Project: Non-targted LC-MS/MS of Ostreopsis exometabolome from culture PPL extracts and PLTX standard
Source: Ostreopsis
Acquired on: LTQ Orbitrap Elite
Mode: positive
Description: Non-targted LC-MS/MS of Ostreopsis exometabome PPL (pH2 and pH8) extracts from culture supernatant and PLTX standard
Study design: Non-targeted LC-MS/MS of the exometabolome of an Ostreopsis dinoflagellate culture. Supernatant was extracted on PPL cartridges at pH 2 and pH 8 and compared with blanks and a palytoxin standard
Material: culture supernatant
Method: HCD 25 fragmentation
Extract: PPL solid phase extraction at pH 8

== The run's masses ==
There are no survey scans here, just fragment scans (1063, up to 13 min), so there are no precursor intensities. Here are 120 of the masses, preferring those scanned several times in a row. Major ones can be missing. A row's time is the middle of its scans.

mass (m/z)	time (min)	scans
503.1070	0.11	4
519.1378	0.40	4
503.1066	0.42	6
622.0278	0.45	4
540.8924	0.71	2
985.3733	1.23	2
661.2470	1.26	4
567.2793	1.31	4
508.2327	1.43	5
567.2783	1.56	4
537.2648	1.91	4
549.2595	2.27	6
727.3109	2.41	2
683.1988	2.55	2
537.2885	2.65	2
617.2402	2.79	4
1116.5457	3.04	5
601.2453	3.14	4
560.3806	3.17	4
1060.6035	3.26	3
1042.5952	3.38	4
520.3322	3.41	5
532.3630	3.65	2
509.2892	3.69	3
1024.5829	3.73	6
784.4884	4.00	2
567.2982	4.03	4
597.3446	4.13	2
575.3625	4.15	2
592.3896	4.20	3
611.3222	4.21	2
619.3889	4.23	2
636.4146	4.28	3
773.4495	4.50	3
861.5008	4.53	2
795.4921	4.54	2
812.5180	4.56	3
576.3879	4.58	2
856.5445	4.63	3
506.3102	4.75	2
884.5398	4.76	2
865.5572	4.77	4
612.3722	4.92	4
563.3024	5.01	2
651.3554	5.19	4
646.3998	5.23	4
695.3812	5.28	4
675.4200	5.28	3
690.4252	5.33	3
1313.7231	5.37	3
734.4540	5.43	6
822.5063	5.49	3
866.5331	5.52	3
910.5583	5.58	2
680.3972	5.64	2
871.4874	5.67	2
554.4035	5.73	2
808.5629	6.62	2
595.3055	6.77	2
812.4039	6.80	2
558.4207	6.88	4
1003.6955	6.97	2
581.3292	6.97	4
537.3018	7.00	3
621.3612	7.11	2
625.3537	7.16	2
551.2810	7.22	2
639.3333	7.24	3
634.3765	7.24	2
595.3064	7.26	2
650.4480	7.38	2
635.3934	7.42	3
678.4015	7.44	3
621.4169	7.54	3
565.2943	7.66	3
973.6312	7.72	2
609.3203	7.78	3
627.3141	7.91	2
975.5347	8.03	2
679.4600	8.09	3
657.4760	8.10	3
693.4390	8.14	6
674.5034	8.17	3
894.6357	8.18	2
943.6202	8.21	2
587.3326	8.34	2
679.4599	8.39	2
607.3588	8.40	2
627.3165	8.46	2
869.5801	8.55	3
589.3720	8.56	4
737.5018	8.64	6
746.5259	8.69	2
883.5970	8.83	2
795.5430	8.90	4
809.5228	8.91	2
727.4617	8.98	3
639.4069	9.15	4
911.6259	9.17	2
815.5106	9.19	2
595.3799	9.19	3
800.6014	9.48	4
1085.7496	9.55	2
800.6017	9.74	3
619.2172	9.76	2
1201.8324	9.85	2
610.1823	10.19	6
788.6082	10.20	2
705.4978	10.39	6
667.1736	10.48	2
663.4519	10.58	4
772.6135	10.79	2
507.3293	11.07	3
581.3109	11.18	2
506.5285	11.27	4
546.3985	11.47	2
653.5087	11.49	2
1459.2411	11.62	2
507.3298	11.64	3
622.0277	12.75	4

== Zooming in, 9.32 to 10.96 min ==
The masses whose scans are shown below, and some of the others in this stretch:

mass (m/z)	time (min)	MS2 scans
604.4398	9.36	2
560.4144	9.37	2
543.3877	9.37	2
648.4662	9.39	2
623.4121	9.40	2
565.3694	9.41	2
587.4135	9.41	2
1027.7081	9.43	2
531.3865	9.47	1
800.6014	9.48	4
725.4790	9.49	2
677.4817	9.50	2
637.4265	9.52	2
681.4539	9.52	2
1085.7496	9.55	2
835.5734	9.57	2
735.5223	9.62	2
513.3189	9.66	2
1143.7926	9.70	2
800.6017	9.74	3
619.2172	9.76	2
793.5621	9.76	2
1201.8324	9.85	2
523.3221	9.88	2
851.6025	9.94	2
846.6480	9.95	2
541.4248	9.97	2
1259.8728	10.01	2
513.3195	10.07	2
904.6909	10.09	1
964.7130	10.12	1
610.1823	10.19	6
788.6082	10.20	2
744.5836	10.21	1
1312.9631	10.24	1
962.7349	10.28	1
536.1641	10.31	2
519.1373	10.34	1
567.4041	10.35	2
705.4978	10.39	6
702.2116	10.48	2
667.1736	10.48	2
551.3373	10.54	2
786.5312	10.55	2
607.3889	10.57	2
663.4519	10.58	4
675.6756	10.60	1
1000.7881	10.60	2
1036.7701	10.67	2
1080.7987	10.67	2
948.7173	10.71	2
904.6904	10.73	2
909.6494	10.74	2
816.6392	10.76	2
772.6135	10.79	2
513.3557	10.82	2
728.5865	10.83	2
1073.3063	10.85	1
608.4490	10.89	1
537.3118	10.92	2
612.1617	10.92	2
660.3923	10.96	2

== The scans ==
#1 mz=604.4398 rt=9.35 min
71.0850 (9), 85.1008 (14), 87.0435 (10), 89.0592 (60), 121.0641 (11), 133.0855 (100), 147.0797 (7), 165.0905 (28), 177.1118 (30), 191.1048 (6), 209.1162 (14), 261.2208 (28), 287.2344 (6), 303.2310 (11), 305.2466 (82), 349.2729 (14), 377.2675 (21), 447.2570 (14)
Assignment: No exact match. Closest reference: Nonoxynol-9, CCCCCCCCCc1ccc(OCCOCCOCCOCCOCCOCCOCCOCCOCCO)cc1 ([M+NH4]+ 634.4525), shifted by -30.0106 (-CH2O). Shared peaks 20, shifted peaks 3. So [M+NH4]+ of C32H58O9. The scaffold is a hypothesis.
Peak assignments: 71.0850 C5H11+; 85.1008 C6H13+; 87.0435 C4H7O2+; 121.0641 C8H9O+; 147.0797 C10H11O+; 165.0905 C10H13O2+; 209.1162 C12H17O3+; 261.2208 C18H29O+; 305.2466 C20H33O2+

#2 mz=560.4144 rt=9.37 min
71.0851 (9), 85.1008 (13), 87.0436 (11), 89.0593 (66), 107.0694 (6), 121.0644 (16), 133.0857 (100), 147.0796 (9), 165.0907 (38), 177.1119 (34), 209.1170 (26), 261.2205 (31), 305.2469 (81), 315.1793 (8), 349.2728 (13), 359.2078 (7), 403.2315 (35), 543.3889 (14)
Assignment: Likely formula C30H54O8 ([M+NH4]+, ion C30H58NO8+). Confidence 0.98.
Peak assignments: 71.0851 C5H11+; 85.1008 C6H13+; 87.0436 C4H7O2+; 107.0694 C4H11O3+; 121.0644 C8H9O+; 147.0796 C10H11O+; 165.0907 C10H13O2+; 209.1170 C12H17O3+; 261.2205 C18H29O+; 305.2469 C20H33O2+; 315.1793 C16H27O6+; 403.2315 C20H35O8+; 543.3889 C30H55O8+ loss of NH3

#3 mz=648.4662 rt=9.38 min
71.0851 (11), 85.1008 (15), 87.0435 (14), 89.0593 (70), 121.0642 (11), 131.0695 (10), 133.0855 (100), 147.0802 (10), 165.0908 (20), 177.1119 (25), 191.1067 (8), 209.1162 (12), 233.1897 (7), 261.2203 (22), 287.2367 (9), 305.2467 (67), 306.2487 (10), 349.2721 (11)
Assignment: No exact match. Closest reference: Nonoxynol-9, CCCCCCCCCc1ccc(OCCOCCOCCOCCOCCOCCOCCOCCOCCO)cc1 ([M+NH4]+ 634.4525), shifted by +14.0157 (+CH2). 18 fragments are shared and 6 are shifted. Ion C34H66NO10+, neutral C34H62O10. Reads as one more CH2 (methylated form or homolog). The formula is firmer than the structure.
Peak assignments: 71.0851 C5H11+; 85.1008 C6H13+; 87.0435 C4H7O2+; 121.0642 C8H9O+; 131.0695 C6H11O3+; 147.0802 C10H11O+; 165.0908 C10H13O2+; 191.1067 C12H15O2+; 209.1162 C12H17O3+; 261.2203 C18H29O+; 287.2367 C20H31O+; 305.2467 C20H33O2+; 349.2721 C22H37O3+

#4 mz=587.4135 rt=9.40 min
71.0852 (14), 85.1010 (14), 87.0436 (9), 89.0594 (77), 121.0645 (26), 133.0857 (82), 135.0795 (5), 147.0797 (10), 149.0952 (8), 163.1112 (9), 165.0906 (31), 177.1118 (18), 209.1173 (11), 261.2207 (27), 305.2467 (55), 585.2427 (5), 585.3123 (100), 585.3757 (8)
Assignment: Comes out with scan 1, and the two masses fit one molecule, C32H58O9, as [M+NH4]+ there and [M+H]+ here. That would make the ion C32H59O9+.
Structure candidates for C32H58O9 [M+H]+, most likely first: CCCCCCCCCCc1ccc(OCCOCCOCCOCCOCCOCCOCCOCCO)cc1 (in silico), p=0.13; none of these, p=0.87
Peak assignments: 71.0852 C5H11+; 85.1010 C6H13+; 87.0436 C4H7O2+; 121.0645 C8H9O+; 135.0795 C9H11O+; 147.0797 C10H11O+; 149.0952 C10H13O+; 163.1112 C11H15O+; 165.0906 C10H13O2+; 209.1173 C12H17O3+; 261.2207 C18H29O+; 305.2467 C20H33O2+

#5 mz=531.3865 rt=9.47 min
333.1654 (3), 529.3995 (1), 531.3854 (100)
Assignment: Composition C27H56NaO8+; not identified further. Another ion of the same compound would help confirm this.

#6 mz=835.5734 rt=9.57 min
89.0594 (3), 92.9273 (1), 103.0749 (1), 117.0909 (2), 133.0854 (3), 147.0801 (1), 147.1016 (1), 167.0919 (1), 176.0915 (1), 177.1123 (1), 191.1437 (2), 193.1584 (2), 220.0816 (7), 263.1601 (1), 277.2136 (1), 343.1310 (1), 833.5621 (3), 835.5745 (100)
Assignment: Low-mass fragments fit 147.1016 C7H15O3+, 117.0909 C6H13O2+, 89.0594 C4H9O2+. Often a marker: 89.0594 (polyethylene glycol unit); isomers are possible.

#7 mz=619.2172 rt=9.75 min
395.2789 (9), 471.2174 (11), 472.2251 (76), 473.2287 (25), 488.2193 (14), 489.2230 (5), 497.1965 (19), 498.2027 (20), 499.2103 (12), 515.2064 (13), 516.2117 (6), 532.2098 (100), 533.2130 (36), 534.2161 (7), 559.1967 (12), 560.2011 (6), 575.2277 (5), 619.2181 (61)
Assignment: Tentative composition C35H31N4O7+. Confidence 0.51.
Peak assignments: 472.2251 C33H30NO2+; 498.2027 C29H28N3O5+; 532.2098 C34H30NO5+ loss of CHN3O2; 559.1967 C33H27N4O5+ loss of C2H4O2; 575.2277 C34H31N4O5+ loss of CO2; 619.2181 precursor

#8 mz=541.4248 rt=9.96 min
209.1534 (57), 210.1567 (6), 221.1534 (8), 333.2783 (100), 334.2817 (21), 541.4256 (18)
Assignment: Tentative composition C35H57O4+. Confidence 0.61.
Peak assignments: 209.1534 C13H21O2+; 221.1534 C14H21O2+; 333.2783 C22H37O2+; 541.4256 precursor

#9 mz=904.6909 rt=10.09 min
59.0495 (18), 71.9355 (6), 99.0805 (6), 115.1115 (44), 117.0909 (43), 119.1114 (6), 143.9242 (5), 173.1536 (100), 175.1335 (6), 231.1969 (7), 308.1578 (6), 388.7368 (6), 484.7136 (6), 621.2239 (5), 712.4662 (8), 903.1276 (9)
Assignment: Tentative composition C46H98NO15+. Confidence 0.61.
Structure candidates for C46H94O15 [M+NH4]+, most likely first: CCCCOCC(C)OCC(C)OCC(C)OCC(C)OCC(C)OCC(C)OCC(C)OCC(C)OCC(C)OCC(C)OCC(C)OCC(C)OCC(C)OCC(C)O, p=0.38; CCCCOC(C)COC(C)COC(C)COC(C)COC(C)COC(C)COC(C)COC(C)COC(C)COC(C)COC(C)COC(C)COC(C)COC(C)CO, p=0.11; none of these, p=0.51
Peak assignments: 59.0495 C3H7O+; 99.0805 C6H11O+; 115.1115 C7H15O+; 117.0909 C6H13O2+; 173.1536 C10H21O2+; 175.1335 C9H19O3+

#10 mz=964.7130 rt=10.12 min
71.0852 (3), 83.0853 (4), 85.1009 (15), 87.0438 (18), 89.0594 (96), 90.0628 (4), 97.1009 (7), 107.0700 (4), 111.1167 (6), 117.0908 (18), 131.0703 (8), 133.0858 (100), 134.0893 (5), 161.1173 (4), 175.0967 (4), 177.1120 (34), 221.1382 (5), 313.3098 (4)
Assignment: Likely formula C48H98O17 ([M+NH4]+, ion C48H102NO17+). Confidence 0.96.
Peak assignments: 83.0853 C6H11+; 85.1009 C6H13+; 87.0438 C4H7O2+; 89.0594 C4H9O2+; 97.1009 C7H13+; 107.0700 C4H11O3+; 111.1167 C8H15+; 117.0908 C6H13O2+; 131.0703 C6H11O3+; 175.0967 C8H15O4+; 177.1120 C8H17O4+; 221.1382 C10H21O5+; 313.3098 C20H41O2+

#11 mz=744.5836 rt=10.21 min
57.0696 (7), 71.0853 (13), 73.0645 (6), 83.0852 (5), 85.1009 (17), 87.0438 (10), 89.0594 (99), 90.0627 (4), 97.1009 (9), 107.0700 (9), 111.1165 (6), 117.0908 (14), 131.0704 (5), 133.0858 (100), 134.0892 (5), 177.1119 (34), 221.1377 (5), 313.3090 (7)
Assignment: Likely formula C38H78O12 ([M+NH4]+, ion C38H82NO12+). Confidence 0.98. Likely class: Organooxygen compounds.
Structure candidates for C38H78O12 [M+NH4]+, most likely first: CCCCCCCCCCCCCCCCOCCOCCOCCOCCOCCOCCOCCOCCOCCOCCOCCO, p=0.44; none of these, p=0.56
Peak assignments: 57.0696 C4H9+; 71.0853 C5H11+; 73.0645 C4H9O+; 83.0852 C6H11+; 85.1009 C6H13+; 87.0438 C4H7O2+; 89.0594 C4H9O2+; 97.1009 C7H13+; 107.0700 C4H11O3+; 111.1165 C8H15+; 117.0908 C6H13O2+; 131.0704 C6H11O3+; 177.1119 C8H17O4+; 221.1377 C10H21O5+; 313.3090 C20H41O2+

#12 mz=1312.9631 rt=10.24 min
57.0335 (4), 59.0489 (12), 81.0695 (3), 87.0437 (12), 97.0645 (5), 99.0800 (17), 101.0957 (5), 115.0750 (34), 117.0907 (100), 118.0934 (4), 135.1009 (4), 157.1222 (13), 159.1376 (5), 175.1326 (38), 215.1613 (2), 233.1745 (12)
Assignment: Tentatively CC(O)COC(C)COC(C)COC(C)COC(C)COC(C)COC(C)COC(C)COC(C)COC(C)COC(C)COC(C)COC(C)COC(C)COC(C)COC(C)COC(C)COC(C)COC(C)COC(C)COC(C)COC(C)CO (C66H134O23, [M+NH4]+). Confidence 0.62.
Structure candidates for C66H134O23 [M+NH4]+, most likely first: CC(O)COC(C)COC(C)COC(C)COC(C)COC(C)COC(C)COC(C)COC(C)COC(C)COC(C)COC(C)COC(C)COC(C)COC(C)COC(C)COC(C)COC(C)COC(C)COC(C)COC(C)COC(C)CO, p=0.62; none of these, p=0.38
Peak assignments: 59.0489 C3H7O+; 87.0437 C4H7O2+; 97.0645 C6H9O+; 99.0800 C6H11O+; 101.0957 C6H13O+; 115.0750 C6H11O2+; 117.0907 C6H13O2+; 157.1222 C9H17O2+; 159.1376 C9H19O2+; 175.1326 C9H19O3+; 233.1745 C12H25O4+

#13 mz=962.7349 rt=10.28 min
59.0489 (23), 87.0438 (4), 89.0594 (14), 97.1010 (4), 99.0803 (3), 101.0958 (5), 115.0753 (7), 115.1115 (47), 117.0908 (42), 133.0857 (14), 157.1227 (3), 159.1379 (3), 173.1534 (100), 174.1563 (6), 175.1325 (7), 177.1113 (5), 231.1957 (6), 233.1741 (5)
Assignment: Tentative composition C49H104NO16+. Confidence 0.50.
Structure candidates for C49H100O16 [M+NH4]+, most likely first: CCCCOCC(C)OCC(C)OCC(C)OCC(C)OCC(C)OCC(C)OCC(C)OCC(C)OCC(C)OCC(C)OCC(C)OCC(C)OCC(C)OCC(C)OCC(C)O (in silico), p=0.13; none of these, p=0.87
Peak assignments: 59.0489 C3H7O+; 89.0594 C4H9O2+; 97.1010 C7H13+; 101.0958 C6H13O+; 115.0753 C6H11O2+; 115.1115 C7H15O+; 117.0908 C6H13O2+; 173.1534 C10H21O2+; 175.1325 C9H19O3+; 177.1113 C8H17O4+; 231.1957 C13H27O3+; 233.1741 C12H25O4+

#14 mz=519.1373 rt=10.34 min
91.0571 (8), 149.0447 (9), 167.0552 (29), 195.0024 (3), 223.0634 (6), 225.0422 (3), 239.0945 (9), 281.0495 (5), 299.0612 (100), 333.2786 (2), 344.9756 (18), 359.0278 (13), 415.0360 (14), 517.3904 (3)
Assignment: Reads as siloxane background ion. Confidence 0.95.

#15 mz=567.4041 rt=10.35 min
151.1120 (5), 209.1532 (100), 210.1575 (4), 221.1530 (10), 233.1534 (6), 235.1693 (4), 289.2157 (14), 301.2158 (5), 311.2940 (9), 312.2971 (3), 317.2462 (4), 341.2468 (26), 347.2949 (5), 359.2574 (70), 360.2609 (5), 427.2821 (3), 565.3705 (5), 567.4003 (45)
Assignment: Tentative composition C36H55O5+. Confidence 0.64.
Peak assignments: 151.1120 C10H15O+; 209.1532 C13H21O2+; 221.1530 C14H21O2+; 233.1534 C15H21O2+; 289.2157 C19H29O2+; 301.2158 C20H29O2+; 311.2940 C20H39O2+; 341.2468 C23H33O2+; 347.2949 C23H39O2+; 359.2574 C23H35O3+; 567.4003 precursor

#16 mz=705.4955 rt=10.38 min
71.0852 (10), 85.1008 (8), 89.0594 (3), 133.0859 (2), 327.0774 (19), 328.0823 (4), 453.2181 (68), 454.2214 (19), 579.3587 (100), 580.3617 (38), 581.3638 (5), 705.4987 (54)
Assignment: Likely formula C45H69O4P ([M+H]+, ion C45H70O4P+). Confidence 0.71. Likely class: Organic phosphoric acids and derivatives.
Structure candidates for C45H69O4P [M+H]+, most likely first: tris(4-nonylphenyl) phosphate, CCCCCCCCCc1ccc(OP(=O)(Oc2ccc(CCCCCCCCC)cc2)Oc2ccc(CCCCCCCCC)cc2)cc1, p=0.09; tris(2-nonylphenyl) phosphate, CCCCCCCCCc1ccccc1OP(=O)(Oc1ccccc1CCCCCCCCC)Oc1ccccc1CCCCCCCCC, p=0.08; tris[2-(7-methyloctyl)phenyl] phosphate, CC(C)CCCCCCc1ccccc1OP(=O)(Oc1ccccc1CCCCCCC(C)C)Oc1ccccc1CCCCCCC(C)C, p=0.04; none of these, p=0.79
Peak assignments: 71.0852 C5H11+; 85.1008 C6H13+; 327.0774 C18H16O4P+; 453.2181 C27H34O4P+; 579.3587 C36H52O4P+; 705.4987 precursor

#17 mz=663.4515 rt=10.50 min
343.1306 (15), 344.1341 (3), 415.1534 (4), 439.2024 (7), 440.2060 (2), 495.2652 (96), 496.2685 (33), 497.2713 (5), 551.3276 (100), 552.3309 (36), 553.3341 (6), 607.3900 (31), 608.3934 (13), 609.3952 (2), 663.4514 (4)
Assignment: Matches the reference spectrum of Tris(2,4-di-tert-butylphenyl)phosphate. Formula C42H63O4P, ion [M+H]+, structure c1cc(C(C)(C)C)cc(C(C)(C)C)c1OP(=O)(Oc1ccc(C(C)(C)C)cc1C(C)(C)C)Oc1ccc(C(C)(C)C)cc1C(C)(C)C.
Peak assignments: 439.2024 C26H32O4P+; 495.2652 C30H40O4P+; 551.3276 C34H48O4P+; 607.3900 C38H56O4P+ loss of C4H8; 663.4514 precursor

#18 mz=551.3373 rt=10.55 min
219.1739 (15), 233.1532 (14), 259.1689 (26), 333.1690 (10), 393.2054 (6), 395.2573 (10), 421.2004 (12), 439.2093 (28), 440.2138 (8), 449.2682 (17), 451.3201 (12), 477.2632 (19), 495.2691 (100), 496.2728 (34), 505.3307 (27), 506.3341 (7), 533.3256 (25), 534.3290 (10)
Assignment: Likely formula C34H46O6 ([M+H]+, ion C34H47O6+). Confidence 0.76.
Peak assignments: 219.1739 C15H23O+; 233.1532 C15H21O2+; 259.1689 C17H23O2+; 333.1690 C19H25O5+; 393.2054 C25H29O4+; 395.2573 C26H35O3+; 421.2004 C26H29O5+; 439.2093 C26H31O6+; 449.2682 C29H37O4+; 451.3201 C30H43O3+; 477.2632 C30H37O5+ loss of C4H10O; 505.3307 C33H45O4+ loss of CH2O2; 533.3256 C34H45O5+ loss of H2O

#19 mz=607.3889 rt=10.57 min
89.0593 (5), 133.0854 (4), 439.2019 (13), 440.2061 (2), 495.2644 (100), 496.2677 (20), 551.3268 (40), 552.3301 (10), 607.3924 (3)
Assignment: Likely formula C38H55O4P ([M+H]+, ion C38H56O4P+). Confidence 0.86.
Structure candidates for C38H55O4P [M+H]+, most likely first: CC(C)(C)c1ccc(OP(=O)(Oc2ccc(C(C)(C)C)cc2C(C)(C)C)Oc2ccc(C(C)(C)C)cc2C(C)(C)C)cc1 (in silico), p=0.17; (2-tert-butylphenyl) bis(2,4-ditert-butylphenyl) phosphate, CC(C)(C)c1ccc(OP(=O)(Oc2ccccc2C(C)(C)C)Oc2ccc(C(C)(C)C)cc2C(C)(C)C)c(C(C)(C)C)c1, p=0.03; none of these, p=0.80
Peak assignments: 439.2019 C26H32O4P+; 495.2644 C30H40O4P+; 551.3268 C34H48O4P+ loss of C4H8; 607.3924 precursor

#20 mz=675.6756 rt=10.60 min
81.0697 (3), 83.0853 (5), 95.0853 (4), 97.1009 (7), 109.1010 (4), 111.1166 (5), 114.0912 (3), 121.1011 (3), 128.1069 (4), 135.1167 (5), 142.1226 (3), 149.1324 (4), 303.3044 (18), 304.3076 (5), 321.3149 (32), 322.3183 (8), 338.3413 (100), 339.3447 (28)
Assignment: Composition C44H87N2O2+; not identified further. Confidence 0.99. Likely class: Fatty Acyls.
Peak assignments: 83.0853 C6H11+; 95.0853 C7H11+; 97.1009 C7H13+; 111.1166 C8H15+; 135.1167 C10H15+; 149.1324 C11H17+; 303.3044 C22H39+; 321.3149 C22H41O+; 338.3413 C22H44NO+

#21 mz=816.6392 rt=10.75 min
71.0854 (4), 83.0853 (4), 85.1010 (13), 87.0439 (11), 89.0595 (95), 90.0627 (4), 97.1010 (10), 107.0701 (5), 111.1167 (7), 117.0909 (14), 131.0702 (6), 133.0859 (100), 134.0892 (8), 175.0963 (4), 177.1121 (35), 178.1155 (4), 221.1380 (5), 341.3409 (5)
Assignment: Likely formula C42H86O13 ([M+NH4]+, ion C42H90NO13+). Confidence 0.96.
Peak assignments: 83.0853 C6H11+; 85.1010 C6H13+; 87.0439 C4H7O2+; 89.0595 C4H9O2+; 97.1010 C7H13+; 107.0701 C4H11O3+; 111.1167 C8H15+; 117.0909 C6H13O2+; 131.0702 C6H11O3+; 175.0963 C8H15O4+; 177.1121 C8H17O4+; 221.1380 C10H21O5+; 341.3409 C22H45O2+

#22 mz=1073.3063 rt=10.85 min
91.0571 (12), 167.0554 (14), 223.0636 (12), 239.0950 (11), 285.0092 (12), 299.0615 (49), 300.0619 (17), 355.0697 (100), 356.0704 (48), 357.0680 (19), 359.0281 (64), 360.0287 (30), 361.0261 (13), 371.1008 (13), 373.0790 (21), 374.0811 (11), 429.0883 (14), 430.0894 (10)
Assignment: Reads as siloxane background ion. Confidence 0.95.

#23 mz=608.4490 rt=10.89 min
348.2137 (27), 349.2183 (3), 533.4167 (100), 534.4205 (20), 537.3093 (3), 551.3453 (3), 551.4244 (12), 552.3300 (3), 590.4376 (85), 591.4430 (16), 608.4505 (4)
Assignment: Precursor loses H2O to 590.4376, C2H5NO2 to 533.4167. Formula candidates: C30H62N3O9+ 0.17.

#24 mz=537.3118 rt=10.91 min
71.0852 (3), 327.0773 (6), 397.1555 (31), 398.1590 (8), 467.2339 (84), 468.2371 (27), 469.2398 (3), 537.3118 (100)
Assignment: [M+H]+ of C33H45O4P; a weak lead is tris[4-(2-methylbutan-2-yl)phenyl] phosphate, CCC(C)(C)c1ccc(OP(=O)(Oc2ccc(C(C)(C)CC)cc2)Oc2ccc(C(C)(C)CC)cc2)cc1 or something close to it. Confidence 0.50.
Structure candidates for C33H45O4P [M+H]+, most likely first: tris[4-(2-methylbutan-2-yl)phenyl] phosphate, CCC(C)(C)c1ccc(OP(=O)(Oc2ccc(C(C)(C)CC)cc2)Oc2ccc(C(C)(C)CC)cc2)cc1, p=0.42; tris[2-(2-methylbutan-2-yl)phenyl] phosphate, CCC(C)(C)c1ccccc1OP(=O)(Oc1ccccc1C(C)(C)CC)Oc1ccccc1C(C)(C)CC, p=0.10; none of these, p=0.48
Peak assignments: 327.0773 C18H16O4P+; 397.1555 C23H26O4P+; 467.2339 C28H36O4P+ loss of C5H10; 537.3118 precursor

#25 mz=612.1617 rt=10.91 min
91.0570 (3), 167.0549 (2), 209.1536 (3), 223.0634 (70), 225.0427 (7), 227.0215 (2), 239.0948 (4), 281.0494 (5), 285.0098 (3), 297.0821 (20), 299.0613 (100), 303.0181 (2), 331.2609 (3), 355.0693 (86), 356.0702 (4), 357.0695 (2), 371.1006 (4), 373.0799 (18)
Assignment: Reads as siloxane background ion. Confidence 0.95.

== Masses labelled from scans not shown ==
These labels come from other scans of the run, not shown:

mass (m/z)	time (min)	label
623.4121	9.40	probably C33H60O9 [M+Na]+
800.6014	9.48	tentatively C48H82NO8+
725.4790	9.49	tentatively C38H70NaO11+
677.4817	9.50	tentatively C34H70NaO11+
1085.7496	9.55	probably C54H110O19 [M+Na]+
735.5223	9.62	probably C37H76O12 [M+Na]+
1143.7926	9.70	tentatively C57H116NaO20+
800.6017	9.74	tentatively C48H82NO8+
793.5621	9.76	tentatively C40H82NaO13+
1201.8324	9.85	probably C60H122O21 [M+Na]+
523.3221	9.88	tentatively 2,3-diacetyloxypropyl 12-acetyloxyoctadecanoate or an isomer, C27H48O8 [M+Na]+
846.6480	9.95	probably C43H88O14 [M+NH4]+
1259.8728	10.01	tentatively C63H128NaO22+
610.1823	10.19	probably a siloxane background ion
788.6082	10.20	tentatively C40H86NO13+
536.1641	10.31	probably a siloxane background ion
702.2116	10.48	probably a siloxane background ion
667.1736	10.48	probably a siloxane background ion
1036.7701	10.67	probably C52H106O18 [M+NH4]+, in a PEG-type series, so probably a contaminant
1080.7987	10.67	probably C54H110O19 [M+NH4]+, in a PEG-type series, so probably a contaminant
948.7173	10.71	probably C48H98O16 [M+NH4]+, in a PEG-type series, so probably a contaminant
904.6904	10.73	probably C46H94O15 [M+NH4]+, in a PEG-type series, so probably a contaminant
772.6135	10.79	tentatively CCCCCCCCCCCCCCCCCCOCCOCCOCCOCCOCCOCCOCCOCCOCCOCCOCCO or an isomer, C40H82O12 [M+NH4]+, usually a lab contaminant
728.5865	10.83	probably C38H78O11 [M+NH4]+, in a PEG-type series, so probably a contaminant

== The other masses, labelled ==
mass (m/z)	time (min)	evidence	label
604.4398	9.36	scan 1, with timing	probably [M+NH4]+ of the molecule that gives 587.4135 (C32H58O9)
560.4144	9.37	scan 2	probably C30H54O8 [M+NH4]+
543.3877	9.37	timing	probably [M+H]+ of the molecule that gives 560.4144 (C30H54O8)
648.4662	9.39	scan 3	probably C34H62O10 [M+NH4]+
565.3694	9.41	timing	probably [M+Na]+ of the molecule that gives 560.4144 (C30H54O8)
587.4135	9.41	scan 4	probably C32H58O9 [M+H]+
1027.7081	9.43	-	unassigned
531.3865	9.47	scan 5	probably C27H56NaO8+
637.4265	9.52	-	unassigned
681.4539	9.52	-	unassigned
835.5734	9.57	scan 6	unassigned
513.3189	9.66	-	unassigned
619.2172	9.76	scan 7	tentatively C35H31N4O7+
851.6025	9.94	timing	probably [M+Na]+ of the molecule that gives 846.6480 (C43H88O14)
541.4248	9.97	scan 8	tentatively C35H57O4+
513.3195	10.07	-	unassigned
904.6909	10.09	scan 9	tentatively C46H98NO15+
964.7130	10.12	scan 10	probably C48H98O17 [M+NH4]+
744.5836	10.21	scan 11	probably C38H78O12 [M+NH4]+
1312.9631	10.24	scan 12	tentatively CC(O)COC(C)COC(C)COC(C)COC(C)COC(C)COC(C)COC(C)COC(C)COC(C)COC(C)COC(C)COC(C)COC(C)COC(C)COC(C)COC(C)COC(C)COC(C)COC(C)COC(C)COC(C)CO, C66H134O23 [M+NH4]+, usually a lab contaminant
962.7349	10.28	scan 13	tentatively C49H104NO16+
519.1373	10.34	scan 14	probably a siloxane background ion
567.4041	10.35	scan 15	tentatively C36H55O5+
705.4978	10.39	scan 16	probably C45H69O4P [M+H]+
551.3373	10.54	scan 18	probably C34H46O6 [M+H]+
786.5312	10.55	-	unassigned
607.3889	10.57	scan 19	probably C38H55O4P [M+H]+
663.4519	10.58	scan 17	putatively Tris(2,4-di-tert-butylphenyl)phosphate, C42H63O4P [M+H]+, usually a lab contaminant
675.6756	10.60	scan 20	C44H87N2O2+
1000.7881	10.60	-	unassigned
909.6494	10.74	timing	probably [M+Na]+ of the molecule that gives 904.6904 (C46H94O15), in a PEG-type series, so probably a contaminant
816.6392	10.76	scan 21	probably C42H86O13 [M+NH4]+, in a PEG-type series, so probably a contaminant
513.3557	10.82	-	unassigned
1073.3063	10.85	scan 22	probably a siloxane background ion
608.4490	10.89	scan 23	unassigned
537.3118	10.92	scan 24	tentatively tris[4-(2-methylbutan-2-yl)phenyl] phosphate or an isomer, C33H45O4P [M+H]+, usually a lab contaminant
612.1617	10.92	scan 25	probably a siloxane background ion
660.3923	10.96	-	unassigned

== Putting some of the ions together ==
- At 9.37 min, 3 masses probably come from one molecule, C30H54O8: 560.4144 [M+NH4]+, 543.3877 [M+H]+ and 565.3694 [M+Na]+.
- At 9.41 min, 2 masses probably come from one molecule, C32H58O9: 587.4135 [M+H]+ and 604.4398 [M+NH4]+.
- At 9.95 min, 2 masses probably come from one molecule, C43H88O14: 846.6480 [M+NH4]+ and 851.6025 [M+Na]+.
- At 10.73 min, 2 masses probably come from one molecule, C46H94O15, in a PEG-type series, so probably a contaminant: 904.6904 [M+NH4]+ and 909.6494 [M+Na]+.